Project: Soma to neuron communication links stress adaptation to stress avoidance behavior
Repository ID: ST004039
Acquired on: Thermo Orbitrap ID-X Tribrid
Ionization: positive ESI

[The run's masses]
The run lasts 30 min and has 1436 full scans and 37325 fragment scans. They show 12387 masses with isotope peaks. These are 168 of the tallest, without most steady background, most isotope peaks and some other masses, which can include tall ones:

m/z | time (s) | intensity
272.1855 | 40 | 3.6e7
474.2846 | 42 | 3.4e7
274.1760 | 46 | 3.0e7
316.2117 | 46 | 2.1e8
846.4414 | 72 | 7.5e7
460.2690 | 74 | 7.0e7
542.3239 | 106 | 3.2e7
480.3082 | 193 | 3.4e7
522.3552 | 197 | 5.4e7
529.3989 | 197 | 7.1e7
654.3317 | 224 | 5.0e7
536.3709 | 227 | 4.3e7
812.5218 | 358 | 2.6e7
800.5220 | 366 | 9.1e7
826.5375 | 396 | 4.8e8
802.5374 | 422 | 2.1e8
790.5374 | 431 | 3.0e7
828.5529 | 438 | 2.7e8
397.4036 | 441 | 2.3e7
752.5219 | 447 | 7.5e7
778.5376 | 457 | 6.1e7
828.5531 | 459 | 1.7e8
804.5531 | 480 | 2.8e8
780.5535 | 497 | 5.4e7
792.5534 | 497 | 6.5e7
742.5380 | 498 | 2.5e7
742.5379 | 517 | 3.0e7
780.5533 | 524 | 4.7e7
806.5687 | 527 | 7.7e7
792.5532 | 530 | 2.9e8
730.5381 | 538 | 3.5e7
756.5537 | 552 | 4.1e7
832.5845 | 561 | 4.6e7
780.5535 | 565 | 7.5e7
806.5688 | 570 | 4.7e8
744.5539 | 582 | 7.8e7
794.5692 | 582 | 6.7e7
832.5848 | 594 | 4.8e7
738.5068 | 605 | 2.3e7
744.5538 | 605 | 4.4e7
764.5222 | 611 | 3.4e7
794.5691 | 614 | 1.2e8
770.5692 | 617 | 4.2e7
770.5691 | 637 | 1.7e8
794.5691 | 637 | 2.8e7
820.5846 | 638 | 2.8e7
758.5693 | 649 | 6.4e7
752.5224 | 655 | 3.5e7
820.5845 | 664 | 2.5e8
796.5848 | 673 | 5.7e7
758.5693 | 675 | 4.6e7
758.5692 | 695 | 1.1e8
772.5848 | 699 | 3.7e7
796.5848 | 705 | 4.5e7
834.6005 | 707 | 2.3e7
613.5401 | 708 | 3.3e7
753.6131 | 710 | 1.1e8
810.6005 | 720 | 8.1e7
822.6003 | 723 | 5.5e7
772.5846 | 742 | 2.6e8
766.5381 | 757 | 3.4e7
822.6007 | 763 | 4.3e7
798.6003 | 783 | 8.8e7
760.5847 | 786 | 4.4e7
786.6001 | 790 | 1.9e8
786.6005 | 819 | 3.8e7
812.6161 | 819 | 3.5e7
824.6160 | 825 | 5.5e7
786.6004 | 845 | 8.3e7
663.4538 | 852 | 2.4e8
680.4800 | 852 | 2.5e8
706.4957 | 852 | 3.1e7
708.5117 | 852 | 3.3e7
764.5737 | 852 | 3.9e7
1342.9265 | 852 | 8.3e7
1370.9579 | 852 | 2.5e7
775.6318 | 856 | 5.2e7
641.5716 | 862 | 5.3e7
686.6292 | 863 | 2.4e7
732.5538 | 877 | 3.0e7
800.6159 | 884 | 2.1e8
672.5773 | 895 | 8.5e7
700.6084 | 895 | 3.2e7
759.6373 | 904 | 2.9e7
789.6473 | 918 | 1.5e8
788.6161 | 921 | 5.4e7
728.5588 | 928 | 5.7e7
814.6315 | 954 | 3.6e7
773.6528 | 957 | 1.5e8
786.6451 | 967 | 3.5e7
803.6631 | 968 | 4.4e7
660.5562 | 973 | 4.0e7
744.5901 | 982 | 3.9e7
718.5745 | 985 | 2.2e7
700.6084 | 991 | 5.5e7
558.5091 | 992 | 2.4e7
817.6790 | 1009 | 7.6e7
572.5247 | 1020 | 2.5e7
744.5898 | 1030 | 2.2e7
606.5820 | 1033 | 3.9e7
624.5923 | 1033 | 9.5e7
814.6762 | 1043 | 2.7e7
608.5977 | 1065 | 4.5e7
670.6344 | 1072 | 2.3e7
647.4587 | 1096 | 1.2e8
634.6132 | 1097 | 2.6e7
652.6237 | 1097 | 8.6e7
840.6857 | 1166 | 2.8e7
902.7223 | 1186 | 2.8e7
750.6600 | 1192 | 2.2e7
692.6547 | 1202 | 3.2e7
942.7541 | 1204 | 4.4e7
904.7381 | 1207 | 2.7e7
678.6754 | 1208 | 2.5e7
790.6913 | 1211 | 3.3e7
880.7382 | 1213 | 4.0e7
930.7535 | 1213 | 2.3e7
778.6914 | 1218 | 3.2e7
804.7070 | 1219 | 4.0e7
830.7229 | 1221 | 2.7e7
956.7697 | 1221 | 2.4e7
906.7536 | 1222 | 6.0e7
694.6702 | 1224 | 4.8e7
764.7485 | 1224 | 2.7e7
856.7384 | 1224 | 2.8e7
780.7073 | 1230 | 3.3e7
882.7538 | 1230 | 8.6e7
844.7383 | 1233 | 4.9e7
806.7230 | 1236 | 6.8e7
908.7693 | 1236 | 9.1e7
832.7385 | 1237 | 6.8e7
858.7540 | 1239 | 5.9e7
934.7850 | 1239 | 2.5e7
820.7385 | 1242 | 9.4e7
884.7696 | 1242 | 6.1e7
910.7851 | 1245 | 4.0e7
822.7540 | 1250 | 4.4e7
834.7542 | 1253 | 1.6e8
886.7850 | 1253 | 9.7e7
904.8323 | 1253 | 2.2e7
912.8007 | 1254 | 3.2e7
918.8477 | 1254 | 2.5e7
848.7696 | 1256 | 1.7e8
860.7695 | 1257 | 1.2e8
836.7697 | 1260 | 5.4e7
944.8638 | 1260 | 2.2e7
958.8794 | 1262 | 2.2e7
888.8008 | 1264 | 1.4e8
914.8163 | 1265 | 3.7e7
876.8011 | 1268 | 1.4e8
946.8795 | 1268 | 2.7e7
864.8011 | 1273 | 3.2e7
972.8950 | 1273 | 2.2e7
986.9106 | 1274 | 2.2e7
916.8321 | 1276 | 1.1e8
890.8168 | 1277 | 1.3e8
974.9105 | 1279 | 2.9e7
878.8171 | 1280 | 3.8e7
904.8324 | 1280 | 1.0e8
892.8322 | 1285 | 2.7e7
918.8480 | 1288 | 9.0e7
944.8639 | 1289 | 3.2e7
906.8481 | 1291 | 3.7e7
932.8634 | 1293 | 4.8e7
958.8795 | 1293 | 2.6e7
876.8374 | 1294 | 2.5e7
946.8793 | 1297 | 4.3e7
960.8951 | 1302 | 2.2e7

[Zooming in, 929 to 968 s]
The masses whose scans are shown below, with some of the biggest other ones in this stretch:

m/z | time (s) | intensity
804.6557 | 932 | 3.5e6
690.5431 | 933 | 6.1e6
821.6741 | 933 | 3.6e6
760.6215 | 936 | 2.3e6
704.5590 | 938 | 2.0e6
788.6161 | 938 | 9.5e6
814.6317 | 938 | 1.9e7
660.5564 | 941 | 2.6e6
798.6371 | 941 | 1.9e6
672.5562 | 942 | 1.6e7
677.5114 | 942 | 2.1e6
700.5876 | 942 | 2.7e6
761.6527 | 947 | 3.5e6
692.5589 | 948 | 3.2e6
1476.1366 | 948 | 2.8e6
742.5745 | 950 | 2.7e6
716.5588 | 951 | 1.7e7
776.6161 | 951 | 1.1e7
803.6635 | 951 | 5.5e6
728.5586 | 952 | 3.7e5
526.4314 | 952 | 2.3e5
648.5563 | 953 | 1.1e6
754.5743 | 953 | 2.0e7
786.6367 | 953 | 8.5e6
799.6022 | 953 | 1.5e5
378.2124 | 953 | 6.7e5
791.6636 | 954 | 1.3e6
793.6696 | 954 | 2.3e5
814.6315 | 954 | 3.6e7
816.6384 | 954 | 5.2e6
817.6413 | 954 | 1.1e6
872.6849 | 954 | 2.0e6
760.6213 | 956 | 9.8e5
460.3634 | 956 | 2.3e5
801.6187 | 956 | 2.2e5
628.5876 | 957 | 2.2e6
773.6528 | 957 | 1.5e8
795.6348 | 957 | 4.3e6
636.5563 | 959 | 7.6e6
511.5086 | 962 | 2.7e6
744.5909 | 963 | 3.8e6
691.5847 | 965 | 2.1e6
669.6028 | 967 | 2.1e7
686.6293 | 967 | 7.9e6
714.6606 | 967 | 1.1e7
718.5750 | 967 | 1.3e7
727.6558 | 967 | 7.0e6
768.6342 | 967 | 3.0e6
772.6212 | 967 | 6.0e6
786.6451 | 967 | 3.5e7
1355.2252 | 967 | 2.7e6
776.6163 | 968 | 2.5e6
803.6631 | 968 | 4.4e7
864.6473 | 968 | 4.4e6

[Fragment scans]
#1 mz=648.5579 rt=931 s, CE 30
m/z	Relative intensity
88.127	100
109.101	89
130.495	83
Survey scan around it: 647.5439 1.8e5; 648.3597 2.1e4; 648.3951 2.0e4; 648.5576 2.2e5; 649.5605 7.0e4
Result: Tentative composition C40H74NO5+. A better scan would help confirm this. Much of the strong signal is not assigned to this ion.

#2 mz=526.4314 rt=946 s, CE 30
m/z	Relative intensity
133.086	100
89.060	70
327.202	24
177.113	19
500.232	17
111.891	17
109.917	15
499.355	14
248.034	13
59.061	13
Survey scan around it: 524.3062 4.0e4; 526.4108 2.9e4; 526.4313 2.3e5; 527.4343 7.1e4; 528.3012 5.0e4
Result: Likely formula C27H56O8 ([M+NH4]+, ion C27H60NO8+). Confidence 0.94.
Candidates for C27H56O8 [M+NH4]+, with the chance of each: CCCCCCCCCCCCCOCCOCCOCCOCCOCCOCCOCCO (19%); CCCCCCCCCCCC(C)OCCOCCOCCOCCOCCOCCOCCO (in silico) (10%); not listed (71%)

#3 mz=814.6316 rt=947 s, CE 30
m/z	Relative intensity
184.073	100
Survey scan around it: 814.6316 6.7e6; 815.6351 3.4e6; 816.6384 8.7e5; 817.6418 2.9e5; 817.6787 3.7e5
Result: Likely formula C46H88NO8P ([M+H]+, ion C46H89NO8P+). Confidence 1.00. Likely class: Glycerophospholipids.
Annotated peaks: 184.073 = C5H15NO4P+

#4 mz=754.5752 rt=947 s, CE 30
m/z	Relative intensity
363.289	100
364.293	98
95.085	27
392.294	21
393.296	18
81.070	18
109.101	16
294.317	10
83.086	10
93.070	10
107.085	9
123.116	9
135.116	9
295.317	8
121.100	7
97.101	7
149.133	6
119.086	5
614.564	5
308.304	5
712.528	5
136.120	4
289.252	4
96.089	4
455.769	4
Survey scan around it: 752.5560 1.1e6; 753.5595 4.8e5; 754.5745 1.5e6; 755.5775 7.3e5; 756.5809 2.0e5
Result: Ion formula C43H81NO7P+; adduct and structure open. Confidence 0.97.
Annotated peaks: 81.070 = C6H9+; 83.086 = C6H11+; 93.070 = C7H9+; 95.085 = C7H11+; 97.101 = C7H13+; 107.085 = C8H11+; 109.101 = C8H13+; 119.086 = C9H11+; 121.100 = C9H13+; 123.116 = C9H15+; 135.116 = C10H15+; 149.133 = C11H17+; 363.289 = C23H39O3+; 392.294 = C27H38NO+; 614.564 = C37H77NO3P+ loss of C6H4O4; 712.528 = C40H75NO7P+ loss of C3H6

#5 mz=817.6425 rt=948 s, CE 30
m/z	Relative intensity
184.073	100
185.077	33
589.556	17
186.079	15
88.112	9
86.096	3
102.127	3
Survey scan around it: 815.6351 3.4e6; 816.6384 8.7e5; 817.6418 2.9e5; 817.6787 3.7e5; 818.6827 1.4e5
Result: Ion formula C45H90N2O8P+; adduct and structure open. Another ion of the same compound would help confirm this. Confidence 0.97.
Annotated peaks: 88.112 = C5H14N+; 184.073 = C5H15NO4P+

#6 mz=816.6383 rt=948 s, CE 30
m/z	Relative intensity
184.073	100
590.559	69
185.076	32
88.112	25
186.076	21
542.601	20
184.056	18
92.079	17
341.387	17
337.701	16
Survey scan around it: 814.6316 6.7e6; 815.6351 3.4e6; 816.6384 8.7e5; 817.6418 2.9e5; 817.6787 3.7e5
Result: Tentative composition C46H89NO8P+. The selected precursor is its M+2 isotope peak.

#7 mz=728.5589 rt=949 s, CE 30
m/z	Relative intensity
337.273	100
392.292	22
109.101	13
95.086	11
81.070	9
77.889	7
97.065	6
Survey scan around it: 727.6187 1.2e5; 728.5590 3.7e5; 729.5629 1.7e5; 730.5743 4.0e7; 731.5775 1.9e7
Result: Ion formula C41H79NO7P+; adduct and structure open. Confidence 0.99.
Annotated peaks: 81.070 = C6H9+; 95.086 = C7H11+; 97.065 = C6H9O+; 109.101 = C8H13+; 337.273 = C21H37O3+; 392.292 = C20H43NO4P+

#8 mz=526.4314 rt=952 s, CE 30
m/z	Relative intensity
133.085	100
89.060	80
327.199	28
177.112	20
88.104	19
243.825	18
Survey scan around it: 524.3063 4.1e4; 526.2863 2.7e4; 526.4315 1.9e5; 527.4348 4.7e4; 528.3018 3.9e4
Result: Likely formula C27H56O8 ([M+NH4]+, ion C27H60NO8+). Confidence 0.97.
Candidates for C27H56O8 [M+NH4]+, with the chance of each: CCCCCCCCCCCCCOCCOCCOCCOCCOCCOCCOCCO (19%); CCCCCCCCCCCC(C)OCCOCCOCCOCCOCCOCCOCCO (in silico) (10%); not listed (71%)

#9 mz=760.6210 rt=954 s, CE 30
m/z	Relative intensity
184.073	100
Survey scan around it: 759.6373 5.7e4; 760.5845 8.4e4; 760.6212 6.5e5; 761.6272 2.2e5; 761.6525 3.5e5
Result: [M+H]+ of PC O-35:1, C43H86NO7P. Confidence 0.93.
Annotated peaks: 184.073 = C5H15NO4P+

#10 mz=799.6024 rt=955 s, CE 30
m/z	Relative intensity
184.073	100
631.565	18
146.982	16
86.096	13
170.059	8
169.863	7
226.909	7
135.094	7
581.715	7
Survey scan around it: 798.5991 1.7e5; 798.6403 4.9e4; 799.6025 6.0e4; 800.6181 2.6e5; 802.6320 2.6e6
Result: Tentative composition C45H85NO8P+.

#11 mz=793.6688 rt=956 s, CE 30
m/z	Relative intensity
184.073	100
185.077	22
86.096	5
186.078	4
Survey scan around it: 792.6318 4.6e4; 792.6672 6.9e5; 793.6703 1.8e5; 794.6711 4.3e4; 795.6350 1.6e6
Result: Tentative composition C44H92N2O7P+. The selected precursor is its M+2 isotope peak. Confidence 0.68.

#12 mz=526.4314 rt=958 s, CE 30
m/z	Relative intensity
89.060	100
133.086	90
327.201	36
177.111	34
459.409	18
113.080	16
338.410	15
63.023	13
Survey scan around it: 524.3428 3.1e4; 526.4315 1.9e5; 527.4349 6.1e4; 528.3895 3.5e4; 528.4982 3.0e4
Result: Likely formula C27H56O8 ([M+NH4]+, ion C27H60NO8+). Confidence 0.96.
Annotated peaks: 63.023 = C5H3+; 327.201 = C14H31O8+ loss of C13H29N
Candidates for C27H56O8 [M+NH4]+, with the chance of each: CCCCCCCCCCCCCOCCOCCOCCOCCOCCOCCOCCO (19%); CCCCCCCCCCCC(C)OCCOCCOCCOCCOCCOCCOCCO (in silico) (10%); not listed (71%)

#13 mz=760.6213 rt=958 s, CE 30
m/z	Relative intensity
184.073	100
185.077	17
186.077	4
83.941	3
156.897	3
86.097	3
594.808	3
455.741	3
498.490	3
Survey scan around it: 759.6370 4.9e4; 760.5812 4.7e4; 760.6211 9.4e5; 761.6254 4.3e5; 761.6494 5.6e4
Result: ether phosphatidylcholine; PC O-35:1; C43H86NO7P; [M+H]+.
Annotated peaks: 184.073 = C5H15NO4P+

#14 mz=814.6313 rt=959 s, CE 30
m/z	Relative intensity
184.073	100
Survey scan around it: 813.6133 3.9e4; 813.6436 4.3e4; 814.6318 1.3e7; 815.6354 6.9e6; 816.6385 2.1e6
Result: Likely formula C46H88NO8P ([M+H]+, ion C46H89NO8P+). Confidence 1.00.
Annotated peaks: 184.073 = C5H15NO4P+

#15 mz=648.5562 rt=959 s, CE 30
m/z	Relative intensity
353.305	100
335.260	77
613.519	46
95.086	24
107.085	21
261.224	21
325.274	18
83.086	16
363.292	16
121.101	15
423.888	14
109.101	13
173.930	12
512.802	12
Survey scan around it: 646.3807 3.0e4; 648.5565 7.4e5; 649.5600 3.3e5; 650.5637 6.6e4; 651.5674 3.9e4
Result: Ion formula C40H74NO5+; adduct and structure open. Confidence 1.00.
Annotated peaks: 83.086 = C6H11+; 95.086 = C7H11+; 107.085 = C8H11+; 109.101 = C8H13+; 121.101 = C9H13+; 325.274 = C20H37O3+; 335.260 = C24H33N+•; 353.305 = C22H41O3+; 613.519 = C40H69O4+ loss of H2O + NH3

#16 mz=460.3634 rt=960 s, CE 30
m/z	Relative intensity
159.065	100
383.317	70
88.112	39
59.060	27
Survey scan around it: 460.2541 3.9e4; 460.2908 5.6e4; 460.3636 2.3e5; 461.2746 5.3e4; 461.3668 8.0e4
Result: Ion formula C25H50NO6+; adduct and structure open. Confidence 0.97.
Annotated peaks: 159.065 = C7H11O4+

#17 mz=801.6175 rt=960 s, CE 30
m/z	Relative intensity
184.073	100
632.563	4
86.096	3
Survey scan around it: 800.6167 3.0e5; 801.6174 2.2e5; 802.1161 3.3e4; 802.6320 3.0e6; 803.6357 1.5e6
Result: [M+H]+ of C45H86NO8P; a weak lead is CCCCCC=CCC=CCCCCCCCC(=O)OC(COC(=O)CCCCCCCCCCCCCCCCCCC)COP(=O)(O)OCCN(C)C or something close to it. The selected precursor is its M+1 isotope peak. Confidence 0.52.

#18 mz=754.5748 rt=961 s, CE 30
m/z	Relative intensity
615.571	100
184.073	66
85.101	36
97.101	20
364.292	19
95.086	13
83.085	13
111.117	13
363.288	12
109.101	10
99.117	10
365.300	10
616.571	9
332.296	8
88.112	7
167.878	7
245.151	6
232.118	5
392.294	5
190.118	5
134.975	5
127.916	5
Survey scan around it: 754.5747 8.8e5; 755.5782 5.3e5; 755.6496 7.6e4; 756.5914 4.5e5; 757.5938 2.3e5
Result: Tentative composition C43H81NO7P+. Confidence 0.61.
Annotated peaks: 83.085 = C6H11+; 85.101 = C6H13+; 88.112 = C5H14N+; 95.086 = C7H11+; 97.101 = C7H13+; 99.117 = C7H15+; 109.101 = C8H13+; 111.117 = C8H15+; 184.073 = C5H15NO4P+; 363.288 = C23H39O3+; 392.294 = C27H38NO+; 615.571 = C41H75O3+ loss of C2H6NO4P

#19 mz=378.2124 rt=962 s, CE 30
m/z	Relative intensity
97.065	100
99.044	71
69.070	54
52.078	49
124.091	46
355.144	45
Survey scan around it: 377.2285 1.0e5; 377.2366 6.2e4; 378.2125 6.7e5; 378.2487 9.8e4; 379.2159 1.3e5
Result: Likely formula C17H28O8 ([M+NH4]+, ion C17H32NO8+). A better scan would help confirm this. Confidence 0.86.
Annotated peaks: 69.070 = C5H9+; 97.065 = C6H9O+; 99.044 = C5H7O2+
Candidates for C17H28O8 [M+NH4]+, with the chance of each: C(OCC(COCC1CO1)(COCC1CO1)COCC1CO1)C1CO1 (34%); CCC(=O)OCC(COC(=O)CC)(COC(=O)CC)COC(=O)CC (5%); not listed (61%)

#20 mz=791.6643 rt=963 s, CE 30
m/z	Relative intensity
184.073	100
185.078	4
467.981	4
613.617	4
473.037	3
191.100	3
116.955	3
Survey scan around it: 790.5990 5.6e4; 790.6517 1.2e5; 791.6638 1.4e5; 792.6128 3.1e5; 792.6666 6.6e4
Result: Probably PC O-36:1, C44H88NO7P, as [M+NH4]+. Confidence 0.75.
Annotated peaks: 184.073 = C5H15NO4P+

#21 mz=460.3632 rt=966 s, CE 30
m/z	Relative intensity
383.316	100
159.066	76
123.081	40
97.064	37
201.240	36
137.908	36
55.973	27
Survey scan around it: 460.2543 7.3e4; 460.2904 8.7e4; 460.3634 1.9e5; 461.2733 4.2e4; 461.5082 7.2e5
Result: Tentative composition C25H50NO6+. The spectrum may be mixed.

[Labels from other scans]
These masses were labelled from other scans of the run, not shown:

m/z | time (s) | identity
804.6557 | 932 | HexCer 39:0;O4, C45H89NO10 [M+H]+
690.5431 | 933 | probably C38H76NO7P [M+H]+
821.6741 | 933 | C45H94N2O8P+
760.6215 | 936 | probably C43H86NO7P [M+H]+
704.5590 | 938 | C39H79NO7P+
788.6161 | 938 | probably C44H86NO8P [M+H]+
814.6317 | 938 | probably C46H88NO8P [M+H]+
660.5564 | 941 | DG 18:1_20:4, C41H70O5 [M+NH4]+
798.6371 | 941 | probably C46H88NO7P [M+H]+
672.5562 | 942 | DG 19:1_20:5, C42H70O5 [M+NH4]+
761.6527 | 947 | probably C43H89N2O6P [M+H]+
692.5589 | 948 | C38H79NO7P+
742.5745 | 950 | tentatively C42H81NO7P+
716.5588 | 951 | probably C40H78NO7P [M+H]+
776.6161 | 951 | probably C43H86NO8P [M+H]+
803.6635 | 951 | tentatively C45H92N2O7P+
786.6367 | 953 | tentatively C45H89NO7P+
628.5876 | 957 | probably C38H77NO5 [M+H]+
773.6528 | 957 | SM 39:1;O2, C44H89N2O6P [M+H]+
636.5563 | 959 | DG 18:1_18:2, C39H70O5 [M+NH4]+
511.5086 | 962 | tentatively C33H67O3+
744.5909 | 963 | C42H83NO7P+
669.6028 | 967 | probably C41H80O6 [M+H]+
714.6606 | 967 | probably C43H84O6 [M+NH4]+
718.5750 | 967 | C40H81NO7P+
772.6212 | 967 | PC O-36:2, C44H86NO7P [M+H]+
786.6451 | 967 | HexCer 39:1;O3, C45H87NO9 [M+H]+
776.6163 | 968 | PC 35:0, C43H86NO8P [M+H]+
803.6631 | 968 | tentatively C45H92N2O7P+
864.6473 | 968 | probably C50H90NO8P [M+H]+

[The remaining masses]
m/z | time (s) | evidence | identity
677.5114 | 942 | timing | probably [M+Na]+ of the molecule that gives 672.5562 (DG 19:1_20:5)
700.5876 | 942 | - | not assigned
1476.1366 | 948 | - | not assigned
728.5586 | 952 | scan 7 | C41H79NO7P+
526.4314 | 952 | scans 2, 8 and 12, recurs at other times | probably C27H56O8 [M+NH4]+ (perhaps background, or a peak's tail)
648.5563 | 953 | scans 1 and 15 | tentatively C40H74NO5+ (the spectrum may be mixed)
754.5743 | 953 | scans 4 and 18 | C43H81NO7P+
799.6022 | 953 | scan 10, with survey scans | probably an isotope peak of 798.5997
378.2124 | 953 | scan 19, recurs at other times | probably C17H28O8 [M+NH4]+ (perhaps background, or a peak's tail)
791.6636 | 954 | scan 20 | likely PC O-36:1, C44H88NO7P [M+NH4]+
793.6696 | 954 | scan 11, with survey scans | probably an isotope peak of 791.6636
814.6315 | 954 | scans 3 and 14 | probably C46H88NO8P [M+H]+
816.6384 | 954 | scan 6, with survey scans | probably an isotope peak of 814.6315
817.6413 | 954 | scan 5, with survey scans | probably an isotope peak of 814.6315, and not the ion that its scan alone suggests
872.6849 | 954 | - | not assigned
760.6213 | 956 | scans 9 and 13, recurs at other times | PC O-35:1, C43H86NO7P [M+H]+ (perhaps background, or a peak's tail)
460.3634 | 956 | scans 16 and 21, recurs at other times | C25H50NO6+ (perhaps background, or a peak's tail)
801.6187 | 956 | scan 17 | perhaps an isotope peak of C45H87NO8P+
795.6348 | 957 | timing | probably [M+Na]+ of the molecule that gives 773.6528 (SM 39:1;O2)
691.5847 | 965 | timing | probably [M+Na]+ of the molecule that gives 669.6028 (C41H80O6)
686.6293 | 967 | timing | probably [M+NH4]+ of the molecule that gives 669.6028 (C41H80O6)
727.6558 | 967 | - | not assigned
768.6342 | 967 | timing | probably [M+H-H2O]+ of the molecule that gives 786.6451 (HexCer 39:1;O3)
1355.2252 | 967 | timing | probably [2M+NH4]+ of the molecule that gives 669.6028 (C41H80O6)

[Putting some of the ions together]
- At 942 s, 2 masses probably come from one molecule, DG 19:1_20:5 (C42H70O5): 672.5562 [M+NH4]+ and 677.5114 [M+Na]+.
- At 957 s, 2 masses probably come from one molecule, SM 39:1;O2 (C44H89N2O6P): 773.6528 [M+H]+ and 795.6348 [M+Na]+.
- At 967 s, 2 masses probably come from one molecule, HexCer 39:1;O3 (C45H87NO9): 786.6451 [M+H]+ and 768.6342 [M+H-H2O]+.
- At 967 s, 4 masses probably come from one molecule, C41H80O6: 669.6028 [M+H]+, 691.5847 [M+Na]+, 686.6293 [M+NH4]+ and 1355.2252 [2M+NH4]+.